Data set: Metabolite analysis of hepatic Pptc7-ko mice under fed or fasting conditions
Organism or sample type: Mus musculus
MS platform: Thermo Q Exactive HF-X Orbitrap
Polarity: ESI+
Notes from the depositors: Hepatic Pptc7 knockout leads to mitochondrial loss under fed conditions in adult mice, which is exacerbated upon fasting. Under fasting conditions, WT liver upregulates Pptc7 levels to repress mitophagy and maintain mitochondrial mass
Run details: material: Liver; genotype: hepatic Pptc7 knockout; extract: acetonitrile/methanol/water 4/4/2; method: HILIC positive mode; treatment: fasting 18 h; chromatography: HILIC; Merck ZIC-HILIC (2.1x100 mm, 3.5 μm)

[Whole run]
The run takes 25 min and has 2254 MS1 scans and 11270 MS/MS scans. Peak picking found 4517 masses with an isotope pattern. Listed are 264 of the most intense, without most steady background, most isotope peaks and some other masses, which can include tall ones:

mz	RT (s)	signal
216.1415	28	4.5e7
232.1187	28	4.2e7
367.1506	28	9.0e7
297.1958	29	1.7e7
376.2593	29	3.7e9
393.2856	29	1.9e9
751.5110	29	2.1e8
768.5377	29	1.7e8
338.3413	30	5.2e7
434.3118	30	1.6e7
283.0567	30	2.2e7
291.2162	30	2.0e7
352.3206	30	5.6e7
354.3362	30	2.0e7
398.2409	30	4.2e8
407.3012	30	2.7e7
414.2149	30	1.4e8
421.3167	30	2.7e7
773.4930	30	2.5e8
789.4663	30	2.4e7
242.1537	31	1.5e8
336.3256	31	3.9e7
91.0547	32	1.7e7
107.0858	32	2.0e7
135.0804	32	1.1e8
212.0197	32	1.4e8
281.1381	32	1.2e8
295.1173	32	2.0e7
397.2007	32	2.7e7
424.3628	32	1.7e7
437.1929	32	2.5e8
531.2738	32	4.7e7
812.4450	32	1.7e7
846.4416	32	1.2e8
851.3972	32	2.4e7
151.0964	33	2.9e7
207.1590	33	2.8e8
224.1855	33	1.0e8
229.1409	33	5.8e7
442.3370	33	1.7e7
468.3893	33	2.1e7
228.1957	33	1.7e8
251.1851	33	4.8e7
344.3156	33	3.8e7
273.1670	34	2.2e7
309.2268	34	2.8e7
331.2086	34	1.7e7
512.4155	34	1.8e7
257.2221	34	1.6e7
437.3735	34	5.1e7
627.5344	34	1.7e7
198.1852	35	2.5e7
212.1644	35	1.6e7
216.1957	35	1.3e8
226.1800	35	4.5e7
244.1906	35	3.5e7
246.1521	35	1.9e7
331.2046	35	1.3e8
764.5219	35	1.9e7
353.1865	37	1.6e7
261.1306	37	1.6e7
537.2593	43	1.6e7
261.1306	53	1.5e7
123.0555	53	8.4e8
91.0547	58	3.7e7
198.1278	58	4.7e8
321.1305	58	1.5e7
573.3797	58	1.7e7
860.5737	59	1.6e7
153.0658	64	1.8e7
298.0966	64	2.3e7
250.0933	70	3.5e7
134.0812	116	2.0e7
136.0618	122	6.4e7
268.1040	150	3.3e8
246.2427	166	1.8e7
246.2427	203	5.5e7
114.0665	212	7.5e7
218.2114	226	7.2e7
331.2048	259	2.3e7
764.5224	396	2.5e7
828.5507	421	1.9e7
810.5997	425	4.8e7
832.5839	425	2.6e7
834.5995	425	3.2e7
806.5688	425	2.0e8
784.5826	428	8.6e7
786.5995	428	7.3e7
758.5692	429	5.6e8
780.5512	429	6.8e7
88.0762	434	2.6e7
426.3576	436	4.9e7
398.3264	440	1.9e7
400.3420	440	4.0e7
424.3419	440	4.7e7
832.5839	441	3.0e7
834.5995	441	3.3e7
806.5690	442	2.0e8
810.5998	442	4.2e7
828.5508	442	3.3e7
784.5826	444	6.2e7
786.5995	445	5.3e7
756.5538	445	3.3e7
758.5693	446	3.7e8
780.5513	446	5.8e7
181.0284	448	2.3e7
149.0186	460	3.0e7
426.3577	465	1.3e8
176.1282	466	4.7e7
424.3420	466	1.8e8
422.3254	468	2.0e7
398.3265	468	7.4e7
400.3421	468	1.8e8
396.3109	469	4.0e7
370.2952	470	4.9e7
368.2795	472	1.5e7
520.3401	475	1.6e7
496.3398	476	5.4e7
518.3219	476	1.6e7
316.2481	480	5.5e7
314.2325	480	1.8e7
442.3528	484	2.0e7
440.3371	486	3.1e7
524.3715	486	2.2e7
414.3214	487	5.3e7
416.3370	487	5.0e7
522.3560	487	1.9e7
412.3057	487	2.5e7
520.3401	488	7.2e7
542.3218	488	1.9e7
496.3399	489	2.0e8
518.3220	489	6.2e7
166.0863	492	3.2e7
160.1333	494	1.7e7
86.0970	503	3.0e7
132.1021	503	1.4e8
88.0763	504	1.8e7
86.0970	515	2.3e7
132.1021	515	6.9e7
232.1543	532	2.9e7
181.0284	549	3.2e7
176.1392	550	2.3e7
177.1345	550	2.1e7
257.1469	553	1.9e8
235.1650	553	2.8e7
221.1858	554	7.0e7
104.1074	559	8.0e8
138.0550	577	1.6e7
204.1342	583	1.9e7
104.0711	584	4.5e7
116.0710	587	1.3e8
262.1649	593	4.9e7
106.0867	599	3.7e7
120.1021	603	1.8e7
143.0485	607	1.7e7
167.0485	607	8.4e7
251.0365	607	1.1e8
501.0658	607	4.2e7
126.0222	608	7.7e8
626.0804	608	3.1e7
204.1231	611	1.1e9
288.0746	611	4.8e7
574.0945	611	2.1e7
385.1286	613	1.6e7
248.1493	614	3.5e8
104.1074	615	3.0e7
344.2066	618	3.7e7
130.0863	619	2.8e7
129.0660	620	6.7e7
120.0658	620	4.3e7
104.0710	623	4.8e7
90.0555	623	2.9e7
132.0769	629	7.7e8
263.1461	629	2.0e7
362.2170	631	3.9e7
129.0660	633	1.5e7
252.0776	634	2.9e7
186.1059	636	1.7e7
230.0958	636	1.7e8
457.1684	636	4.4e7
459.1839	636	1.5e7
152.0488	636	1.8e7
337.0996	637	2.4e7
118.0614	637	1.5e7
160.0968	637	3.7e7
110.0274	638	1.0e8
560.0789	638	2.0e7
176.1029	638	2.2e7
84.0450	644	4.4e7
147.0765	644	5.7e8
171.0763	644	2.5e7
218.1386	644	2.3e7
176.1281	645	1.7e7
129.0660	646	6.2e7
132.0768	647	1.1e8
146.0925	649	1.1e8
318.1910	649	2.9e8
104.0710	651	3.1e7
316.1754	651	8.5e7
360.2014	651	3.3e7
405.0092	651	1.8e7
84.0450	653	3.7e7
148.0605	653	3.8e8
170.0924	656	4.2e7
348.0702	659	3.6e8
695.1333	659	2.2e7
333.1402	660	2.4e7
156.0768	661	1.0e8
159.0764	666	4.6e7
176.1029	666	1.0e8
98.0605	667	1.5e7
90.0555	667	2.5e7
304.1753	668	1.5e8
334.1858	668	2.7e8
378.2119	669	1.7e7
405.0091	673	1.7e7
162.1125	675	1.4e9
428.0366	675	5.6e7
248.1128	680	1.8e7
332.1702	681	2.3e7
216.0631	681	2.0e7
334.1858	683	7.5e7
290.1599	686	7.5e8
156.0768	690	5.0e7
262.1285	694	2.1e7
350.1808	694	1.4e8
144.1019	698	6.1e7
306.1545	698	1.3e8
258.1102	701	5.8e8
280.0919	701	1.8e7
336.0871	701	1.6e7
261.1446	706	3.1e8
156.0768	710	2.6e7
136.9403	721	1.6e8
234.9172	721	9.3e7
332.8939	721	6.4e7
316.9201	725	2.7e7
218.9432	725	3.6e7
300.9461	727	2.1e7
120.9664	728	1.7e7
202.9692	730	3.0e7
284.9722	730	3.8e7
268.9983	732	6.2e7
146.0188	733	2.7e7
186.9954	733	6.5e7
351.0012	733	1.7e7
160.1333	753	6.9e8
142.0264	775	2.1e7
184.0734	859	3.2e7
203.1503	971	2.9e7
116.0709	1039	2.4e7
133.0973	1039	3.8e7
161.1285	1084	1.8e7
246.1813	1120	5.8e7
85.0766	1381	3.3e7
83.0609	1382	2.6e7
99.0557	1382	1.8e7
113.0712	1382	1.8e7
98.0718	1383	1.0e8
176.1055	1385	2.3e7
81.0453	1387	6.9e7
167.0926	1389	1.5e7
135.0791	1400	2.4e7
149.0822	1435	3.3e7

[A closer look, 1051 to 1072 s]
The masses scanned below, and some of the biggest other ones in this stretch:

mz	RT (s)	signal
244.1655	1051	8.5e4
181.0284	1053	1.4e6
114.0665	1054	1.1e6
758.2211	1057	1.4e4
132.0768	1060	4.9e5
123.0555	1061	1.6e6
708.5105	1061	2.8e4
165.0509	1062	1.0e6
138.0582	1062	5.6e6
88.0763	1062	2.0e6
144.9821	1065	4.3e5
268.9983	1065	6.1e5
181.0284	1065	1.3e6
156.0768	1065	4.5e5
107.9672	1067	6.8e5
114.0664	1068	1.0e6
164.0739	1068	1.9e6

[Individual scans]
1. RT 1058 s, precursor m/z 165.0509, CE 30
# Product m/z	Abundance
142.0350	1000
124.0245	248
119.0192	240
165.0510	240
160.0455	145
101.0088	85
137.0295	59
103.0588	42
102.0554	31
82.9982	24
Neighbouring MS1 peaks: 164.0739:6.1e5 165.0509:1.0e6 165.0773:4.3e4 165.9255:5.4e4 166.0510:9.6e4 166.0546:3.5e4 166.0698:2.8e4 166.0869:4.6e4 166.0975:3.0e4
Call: Probably not a sample metabolite as such: magnesium adduct ion, MgC6H9N2O2+.

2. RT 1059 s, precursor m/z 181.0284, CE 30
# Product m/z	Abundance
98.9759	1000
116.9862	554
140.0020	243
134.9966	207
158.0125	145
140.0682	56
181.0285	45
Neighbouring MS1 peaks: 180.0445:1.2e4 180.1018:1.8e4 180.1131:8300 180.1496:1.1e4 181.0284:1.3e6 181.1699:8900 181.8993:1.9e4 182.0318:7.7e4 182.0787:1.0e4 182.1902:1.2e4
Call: Probably not a sample metabolite as such: calcium adduct ion, CaC6H9N2O2+.

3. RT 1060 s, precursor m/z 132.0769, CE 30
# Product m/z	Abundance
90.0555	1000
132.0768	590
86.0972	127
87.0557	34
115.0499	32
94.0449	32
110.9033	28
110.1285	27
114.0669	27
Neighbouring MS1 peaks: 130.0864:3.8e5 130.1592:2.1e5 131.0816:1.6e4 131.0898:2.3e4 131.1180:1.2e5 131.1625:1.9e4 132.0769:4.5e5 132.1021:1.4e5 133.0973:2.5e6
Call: [M+H]+ of C4H9N3O2, probably Creatine, CN(CC(=O)O)C(=N)N. Class: Carboxylic acids and derivatives.
Chance of each structure for C4H9N3O2 [M+H]+: Creatine, CN(CC(=O)O)C(=N)N (0.88); not listed (0.12)
Fragment ions: 132.0768 C4H10N3O2+ precursor; 90.0555 C3H8NO2+

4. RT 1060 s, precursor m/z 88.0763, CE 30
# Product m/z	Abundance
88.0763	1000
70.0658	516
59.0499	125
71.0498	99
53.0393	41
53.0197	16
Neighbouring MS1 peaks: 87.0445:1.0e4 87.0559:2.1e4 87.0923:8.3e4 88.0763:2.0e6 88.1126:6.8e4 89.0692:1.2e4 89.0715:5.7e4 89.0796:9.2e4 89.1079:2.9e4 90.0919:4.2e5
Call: Ion C4H10NO+, likely [M+H]+ of C4H9NO; structure open.
Chance of each structure for C4H9NO [M+H]+: 3-aminobut-3-en-2-ol, C=C(N)C(C)O (0.12); 1-aminobut-3-en-1-ol, C=CCC(N)O (0.04); 2-methylazetidin-2-ol, CC1(O)CCN1 (0.04); not listed (0.80)
Fragment ions: 88.0763 C4H10NO+ precursor; 71.0498 C4H7O+; 70.0658 C4H8N+; 59.0499 C3H7O+; 53.0393 C4H5+

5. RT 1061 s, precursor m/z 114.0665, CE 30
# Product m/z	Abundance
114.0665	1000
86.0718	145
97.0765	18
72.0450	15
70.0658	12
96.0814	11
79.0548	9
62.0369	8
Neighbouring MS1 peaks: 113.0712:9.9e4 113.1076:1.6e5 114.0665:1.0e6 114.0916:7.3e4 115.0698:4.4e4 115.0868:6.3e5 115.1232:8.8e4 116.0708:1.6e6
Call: Tentatively Creatinine, CN1CC(=O)NC1=N or a related isomer (C4H7N3O, [M+H]+). Class: Carboxylic acids and derivatives.
Chance of each structure: Creatinine, CN1CC(=O)NC1=N as [M+H]+ (0.38); Creatine, CN(CC(=O)O)C(=N)N as [M+H-H2O]+ (0.07); not listed (0.55)
Fragment ions: 114.0665 C4H8N3O+ precursor; 86.0718 C3H8N3+; 72.0450 C3H6NO+

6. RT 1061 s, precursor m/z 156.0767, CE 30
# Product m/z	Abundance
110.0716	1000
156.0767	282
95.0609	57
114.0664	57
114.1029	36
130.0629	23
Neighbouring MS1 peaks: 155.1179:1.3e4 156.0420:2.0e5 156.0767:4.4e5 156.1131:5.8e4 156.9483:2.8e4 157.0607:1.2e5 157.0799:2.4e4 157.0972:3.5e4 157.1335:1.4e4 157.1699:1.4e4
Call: [M+H]+ of C6H9N3O2, probably histidine, NC(Cc1c[nH]cn1)C(=O)O. Class: Carboxylic acids and derivatives.
Chance of each structure for C6H9N3O2 [M+H]+: histidine, NC(Cc1c[nH]cn1)C(=O)O (0.90); not listed (0.10)
Fragment ions: 156.0767 C6H10N3O2+ precursor; 114.0664 C4H8N3O+; 110.0716 C5H8N3+ histidine immonium; 95.0609 C5H7N2+

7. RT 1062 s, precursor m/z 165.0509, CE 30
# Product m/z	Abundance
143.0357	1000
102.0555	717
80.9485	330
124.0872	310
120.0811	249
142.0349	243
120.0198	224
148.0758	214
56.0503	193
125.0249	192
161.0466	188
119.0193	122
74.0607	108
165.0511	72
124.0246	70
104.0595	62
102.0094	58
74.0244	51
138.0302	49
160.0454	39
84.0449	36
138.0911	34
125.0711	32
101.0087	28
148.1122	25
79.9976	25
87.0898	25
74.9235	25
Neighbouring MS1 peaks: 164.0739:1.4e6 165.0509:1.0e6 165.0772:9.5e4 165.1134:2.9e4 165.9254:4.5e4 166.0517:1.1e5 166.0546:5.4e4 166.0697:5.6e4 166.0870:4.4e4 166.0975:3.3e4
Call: Probably not a sample metabolite as such: magnesium adduct ion, MgC6H9N2O2+. This scan alone may not settle the call.

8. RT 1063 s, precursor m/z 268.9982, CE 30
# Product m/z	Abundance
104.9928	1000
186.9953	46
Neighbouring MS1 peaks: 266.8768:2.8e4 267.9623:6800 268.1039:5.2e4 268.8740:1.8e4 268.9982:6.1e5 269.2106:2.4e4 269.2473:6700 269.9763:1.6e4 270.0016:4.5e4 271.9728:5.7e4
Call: Probably not a sample metabolite as such: salt cluster ion, C6H9O6Na4+.

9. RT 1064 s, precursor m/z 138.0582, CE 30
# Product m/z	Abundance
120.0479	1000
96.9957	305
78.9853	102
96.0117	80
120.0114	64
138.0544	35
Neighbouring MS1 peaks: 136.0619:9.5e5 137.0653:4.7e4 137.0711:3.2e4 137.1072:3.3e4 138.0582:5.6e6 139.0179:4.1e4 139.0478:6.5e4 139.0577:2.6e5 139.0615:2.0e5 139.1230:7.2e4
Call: Mass differences fit H2O to 120.0479, C3H9N to 78.9853. No confident formula. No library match.

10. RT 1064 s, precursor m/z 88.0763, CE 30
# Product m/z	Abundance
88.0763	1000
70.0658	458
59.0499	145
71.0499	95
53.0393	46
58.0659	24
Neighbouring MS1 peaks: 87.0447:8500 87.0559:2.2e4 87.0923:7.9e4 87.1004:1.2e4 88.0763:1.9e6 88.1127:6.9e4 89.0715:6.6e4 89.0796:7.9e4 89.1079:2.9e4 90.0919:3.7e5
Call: Ion C4H10NO+, likely [M+H]+ of C4H9NO; structure open.
Chance of each structure for C4H9NO [M+H]+: 3-aminobut-3-en-2-ol, C=C(N)C(C)O (0.12); 1-aminobut-3-en-1-ol, C=CCC(N)O (0.04); 2-methylazetidin-2-ol, CC1(O)CCN1 (0.04); not listed (0.80)
Fragment ions: 88.0763 C4H10NO+ precursor; 71.0499 C4H7O+; 70.0658 C4H8N+; 59.0499 C3H7O+; 58.0659 C3H8N+; 53.0393 C4H5+

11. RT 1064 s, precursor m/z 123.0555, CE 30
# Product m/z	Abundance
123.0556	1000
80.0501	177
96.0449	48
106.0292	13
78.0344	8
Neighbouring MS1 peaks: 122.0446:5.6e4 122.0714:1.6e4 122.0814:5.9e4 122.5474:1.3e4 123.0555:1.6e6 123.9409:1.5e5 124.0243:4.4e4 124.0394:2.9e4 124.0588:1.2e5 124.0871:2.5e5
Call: Tentatively Nicotinamide, NC(=O)c1cccnc1 (C6H6N2O, [M+H]+). Class: Pyridines and derivatives.
Chance of each structure for C6H6N2O [M+H]+: Nicotinamide, NC(=O)c1cccnc1 (0.65); not listed (0.35)
Fragment ions: 123.0556 C6H7N2O+ precursor; 106.0292 C6H4NO+; 96.0449 C5H6NO+; 80.0501 C5H6N+; 78.0344 C5H4N+

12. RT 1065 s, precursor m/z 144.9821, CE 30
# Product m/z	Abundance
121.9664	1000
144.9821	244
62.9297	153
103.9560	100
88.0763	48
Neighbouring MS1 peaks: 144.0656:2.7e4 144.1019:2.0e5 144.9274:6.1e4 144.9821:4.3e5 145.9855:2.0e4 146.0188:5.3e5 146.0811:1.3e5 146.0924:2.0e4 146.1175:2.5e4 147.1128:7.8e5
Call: Likely inorganic or metal-containing ion. This scan alone may not settle the call.

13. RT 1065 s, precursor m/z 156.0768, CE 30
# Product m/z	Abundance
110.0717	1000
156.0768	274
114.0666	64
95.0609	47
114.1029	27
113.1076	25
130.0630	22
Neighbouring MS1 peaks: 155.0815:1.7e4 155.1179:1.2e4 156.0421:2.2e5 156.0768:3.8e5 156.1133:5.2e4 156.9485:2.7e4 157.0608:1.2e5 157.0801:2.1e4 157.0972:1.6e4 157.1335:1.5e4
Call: [M+H]+ of C6H9N3O2, probably histidine, NC(Cc1c[nH]cn1)C(=O)O. Class: Carboxylic acids and derivatives.
Chance of each structure for C6H9N3O2 [M+H]+: histidine, NC(Cc1c[nH]cn1)C(=O)O (0.90); not listed (0.10)
Fragment ions: 156.0768 C6H10N3O2+ precursor; 114.0666 C4H8N3O+; 110.0717 C5H8N3+ histidine immonium; 95.0609 C5H7N2+

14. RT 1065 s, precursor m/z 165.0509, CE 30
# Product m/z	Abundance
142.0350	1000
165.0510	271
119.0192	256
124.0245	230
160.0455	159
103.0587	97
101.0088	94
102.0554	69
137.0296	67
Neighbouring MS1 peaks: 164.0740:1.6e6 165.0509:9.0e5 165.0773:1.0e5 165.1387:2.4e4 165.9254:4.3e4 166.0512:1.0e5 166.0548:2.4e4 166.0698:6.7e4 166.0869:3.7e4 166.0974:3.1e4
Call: Probably not a sample metabolite as such: magnesium adduct ion, MgC6H9N2O2+.

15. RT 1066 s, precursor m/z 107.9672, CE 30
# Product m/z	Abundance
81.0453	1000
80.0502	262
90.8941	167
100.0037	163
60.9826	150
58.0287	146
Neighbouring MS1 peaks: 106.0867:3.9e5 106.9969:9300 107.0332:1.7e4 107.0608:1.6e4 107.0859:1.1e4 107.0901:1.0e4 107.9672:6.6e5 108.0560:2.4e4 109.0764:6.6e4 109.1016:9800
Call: No confident formula. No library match.

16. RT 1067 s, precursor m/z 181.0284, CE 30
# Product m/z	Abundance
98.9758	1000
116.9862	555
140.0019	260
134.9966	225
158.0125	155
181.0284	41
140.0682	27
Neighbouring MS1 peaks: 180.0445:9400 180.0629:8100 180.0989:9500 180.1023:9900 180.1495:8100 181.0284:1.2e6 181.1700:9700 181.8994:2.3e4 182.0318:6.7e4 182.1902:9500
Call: Probably not a sample metabolite as such: calcium adduct ion, CaC6H9N2O2+.

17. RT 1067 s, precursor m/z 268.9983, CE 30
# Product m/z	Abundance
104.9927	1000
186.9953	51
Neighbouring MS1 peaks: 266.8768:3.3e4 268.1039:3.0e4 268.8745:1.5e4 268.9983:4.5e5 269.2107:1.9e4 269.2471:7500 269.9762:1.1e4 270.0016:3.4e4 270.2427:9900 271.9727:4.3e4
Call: Probably not a sample metabolite as such: salt cluster ion, C6H9O6Na4+.

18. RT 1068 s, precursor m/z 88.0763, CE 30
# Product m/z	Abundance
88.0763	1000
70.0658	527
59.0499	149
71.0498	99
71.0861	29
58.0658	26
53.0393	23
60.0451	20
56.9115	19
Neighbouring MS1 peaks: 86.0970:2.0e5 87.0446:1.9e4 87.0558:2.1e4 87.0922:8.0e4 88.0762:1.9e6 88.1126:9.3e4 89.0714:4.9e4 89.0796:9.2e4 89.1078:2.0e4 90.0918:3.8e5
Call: Ion C4H10NO+, likely [M+H]+ of C4H9NO; structure open.
Chance of each structure for C4H9NO [M+H]+: 3-aminobut-3-en-2-ol, C=C(N)C(C)O (0.12); 1-aminobut-3-en-1-ol, C=CCC(N)O (0.04); 2-methylazetidin-2-ol, CC1(O)CCN1 (0.04); not listed (0.80)
Fragment ions: 88.0763 C4H10NO+ precursor; 71.0498 C4H7O+; 70.0658 C4H8N+; 59.0499 C3H7O+; 58.0658 C3H8N+; 53.0393 C4H5+

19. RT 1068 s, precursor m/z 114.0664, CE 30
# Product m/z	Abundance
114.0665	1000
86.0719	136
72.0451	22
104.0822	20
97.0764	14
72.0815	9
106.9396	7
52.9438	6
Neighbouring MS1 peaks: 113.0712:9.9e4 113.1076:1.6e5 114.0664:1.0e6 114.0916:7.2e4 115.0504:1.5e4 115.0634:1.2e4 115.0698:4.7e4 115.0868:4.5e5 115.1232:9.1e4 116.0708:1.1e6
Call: Tentatively Creatinine, CN1CC(=O)NC1=N or a related isomer (C4H7N3O, [M+H]+). Class: Carboxylic acids and derivatives.
Chance of each structure: Creatinine, CN1CC(=O)NC1=N as [M+H]+ (0.38); Creatine, CN(CC(=O)O)C(=N)N as [M+H-H2O]+ (0.07); not listed (0.55)
Fragment ions: 114.0665 C4H8N3O+ precursor; 86.0719 C3H8N3+; 72.0451 C3H6NO+

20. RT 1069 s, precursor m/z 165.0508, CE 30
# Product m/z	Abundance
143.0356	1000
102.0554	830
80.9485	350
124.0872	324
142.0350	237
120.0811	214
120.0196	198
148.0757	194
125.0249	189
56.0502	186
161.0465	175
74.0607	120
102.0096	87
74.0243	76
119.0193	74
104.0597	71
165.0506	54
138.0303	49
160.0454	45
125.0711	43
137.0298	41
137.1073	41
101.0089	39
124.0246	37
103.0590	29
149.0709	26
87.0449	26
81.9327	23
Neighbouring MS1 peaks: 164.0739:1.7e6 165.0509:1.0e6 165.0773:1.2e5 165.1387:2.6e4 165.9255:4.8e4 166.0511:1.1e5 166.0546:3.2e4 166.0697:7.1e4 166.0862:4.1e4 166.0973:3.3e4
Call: Probably not a sample metabolite as such: magnesium adduct ion, MgC6H9N2O2+. This scan alone may not settle the call.

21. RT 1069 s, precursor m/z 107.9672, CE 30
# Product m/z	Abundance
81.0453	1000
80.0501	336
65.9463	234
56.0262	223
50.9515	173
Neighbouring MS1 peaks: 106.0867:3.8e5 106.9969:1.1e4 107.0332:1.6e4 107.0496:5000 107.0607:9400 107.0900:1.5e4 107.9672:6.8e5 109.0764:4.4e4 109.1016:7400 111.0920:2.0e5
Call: No confident formula. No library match.

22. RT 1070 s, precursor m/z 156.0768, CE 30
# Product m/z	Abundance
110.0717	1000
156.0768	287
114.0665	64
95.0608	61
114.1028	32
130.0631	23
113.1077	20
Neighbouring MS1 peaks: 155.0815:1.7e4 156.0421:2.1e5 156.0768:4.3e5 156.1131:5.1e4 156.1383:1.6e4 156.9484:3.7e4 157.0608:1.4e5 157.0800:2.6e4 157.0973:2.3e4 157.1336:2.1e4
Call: [M+H]+ of C6H9N3O2, probably histidine, NC(Cc1c[nH]cn1)C(=O)O. Class: Carboxylic acids and derivatives.
Chance of each structure for C6H9N3O2 [M+H]+: histidine, NC(Cc1c[nH]cn1)C(=O)O (0.90); not listed (0.10)
Fragment ions: 156.0768 C6H10N3O2+ precursor; 114.0665 C4H8N3O+; 110.0717 C5H8N3+ histidine immonium; 95.0608 C5H7N2+

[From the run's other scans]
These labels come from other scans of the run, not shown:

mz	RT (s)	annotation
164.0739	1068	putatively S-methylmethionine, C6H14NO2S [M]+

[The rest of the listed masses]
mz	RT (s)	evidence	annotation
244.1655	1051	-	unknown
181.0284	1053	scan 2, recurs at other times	probably a calcium adduct ion (perhaps background, or a peak's tail)
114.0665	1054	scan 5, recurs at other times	tentatively Creatinine or an isomer, C4H7N3O [M+H]+ (perhaps background, or a peak's tail)
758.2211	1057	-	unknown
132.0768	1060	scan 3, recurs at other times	likely Creatine, C4H9N3O2 [M+H]+ (perhaps background, or a peak's tail)
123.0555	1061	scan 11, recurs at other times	tentatively Nicotinamide, C6H6N2O [M+H]+ (perhaps background, or a peak's tail)
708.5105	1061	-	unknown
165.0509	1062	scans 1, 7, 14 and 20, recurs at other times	probably a magnesium adduct ion (perhaps background, or a peak's tail)
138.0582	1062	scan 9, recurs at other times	unknown (perhaps background, or a peak's tail)
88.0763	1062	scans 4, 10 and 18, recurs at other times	probably C4H9NO [M+H]+ (perhaps background, or a peak's tail)
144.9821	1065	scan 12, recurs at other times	probably an inorganic or metal-containing ion (perhaps background, or a peak's tail)
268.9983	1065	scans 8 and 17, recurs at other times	probably a salt cluster ion (perhaps background, or a peak's tail)
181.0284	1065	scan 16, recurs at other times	probably a calcium adduct ion (perhaps background, or a peak's tail)
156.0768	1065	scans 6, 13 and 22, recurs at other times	likely histidine, C6H9N3O2 [M+H]+ (perhaps background, or a peak's tail)
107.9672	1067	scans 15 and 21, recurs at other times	unknown (perhaps background, or a peak's tail)
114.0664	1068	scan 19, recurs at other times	tentatively Creatinine or an isomer, C4H7N3O [M+H]+ (perhaps background, or a peak's tail)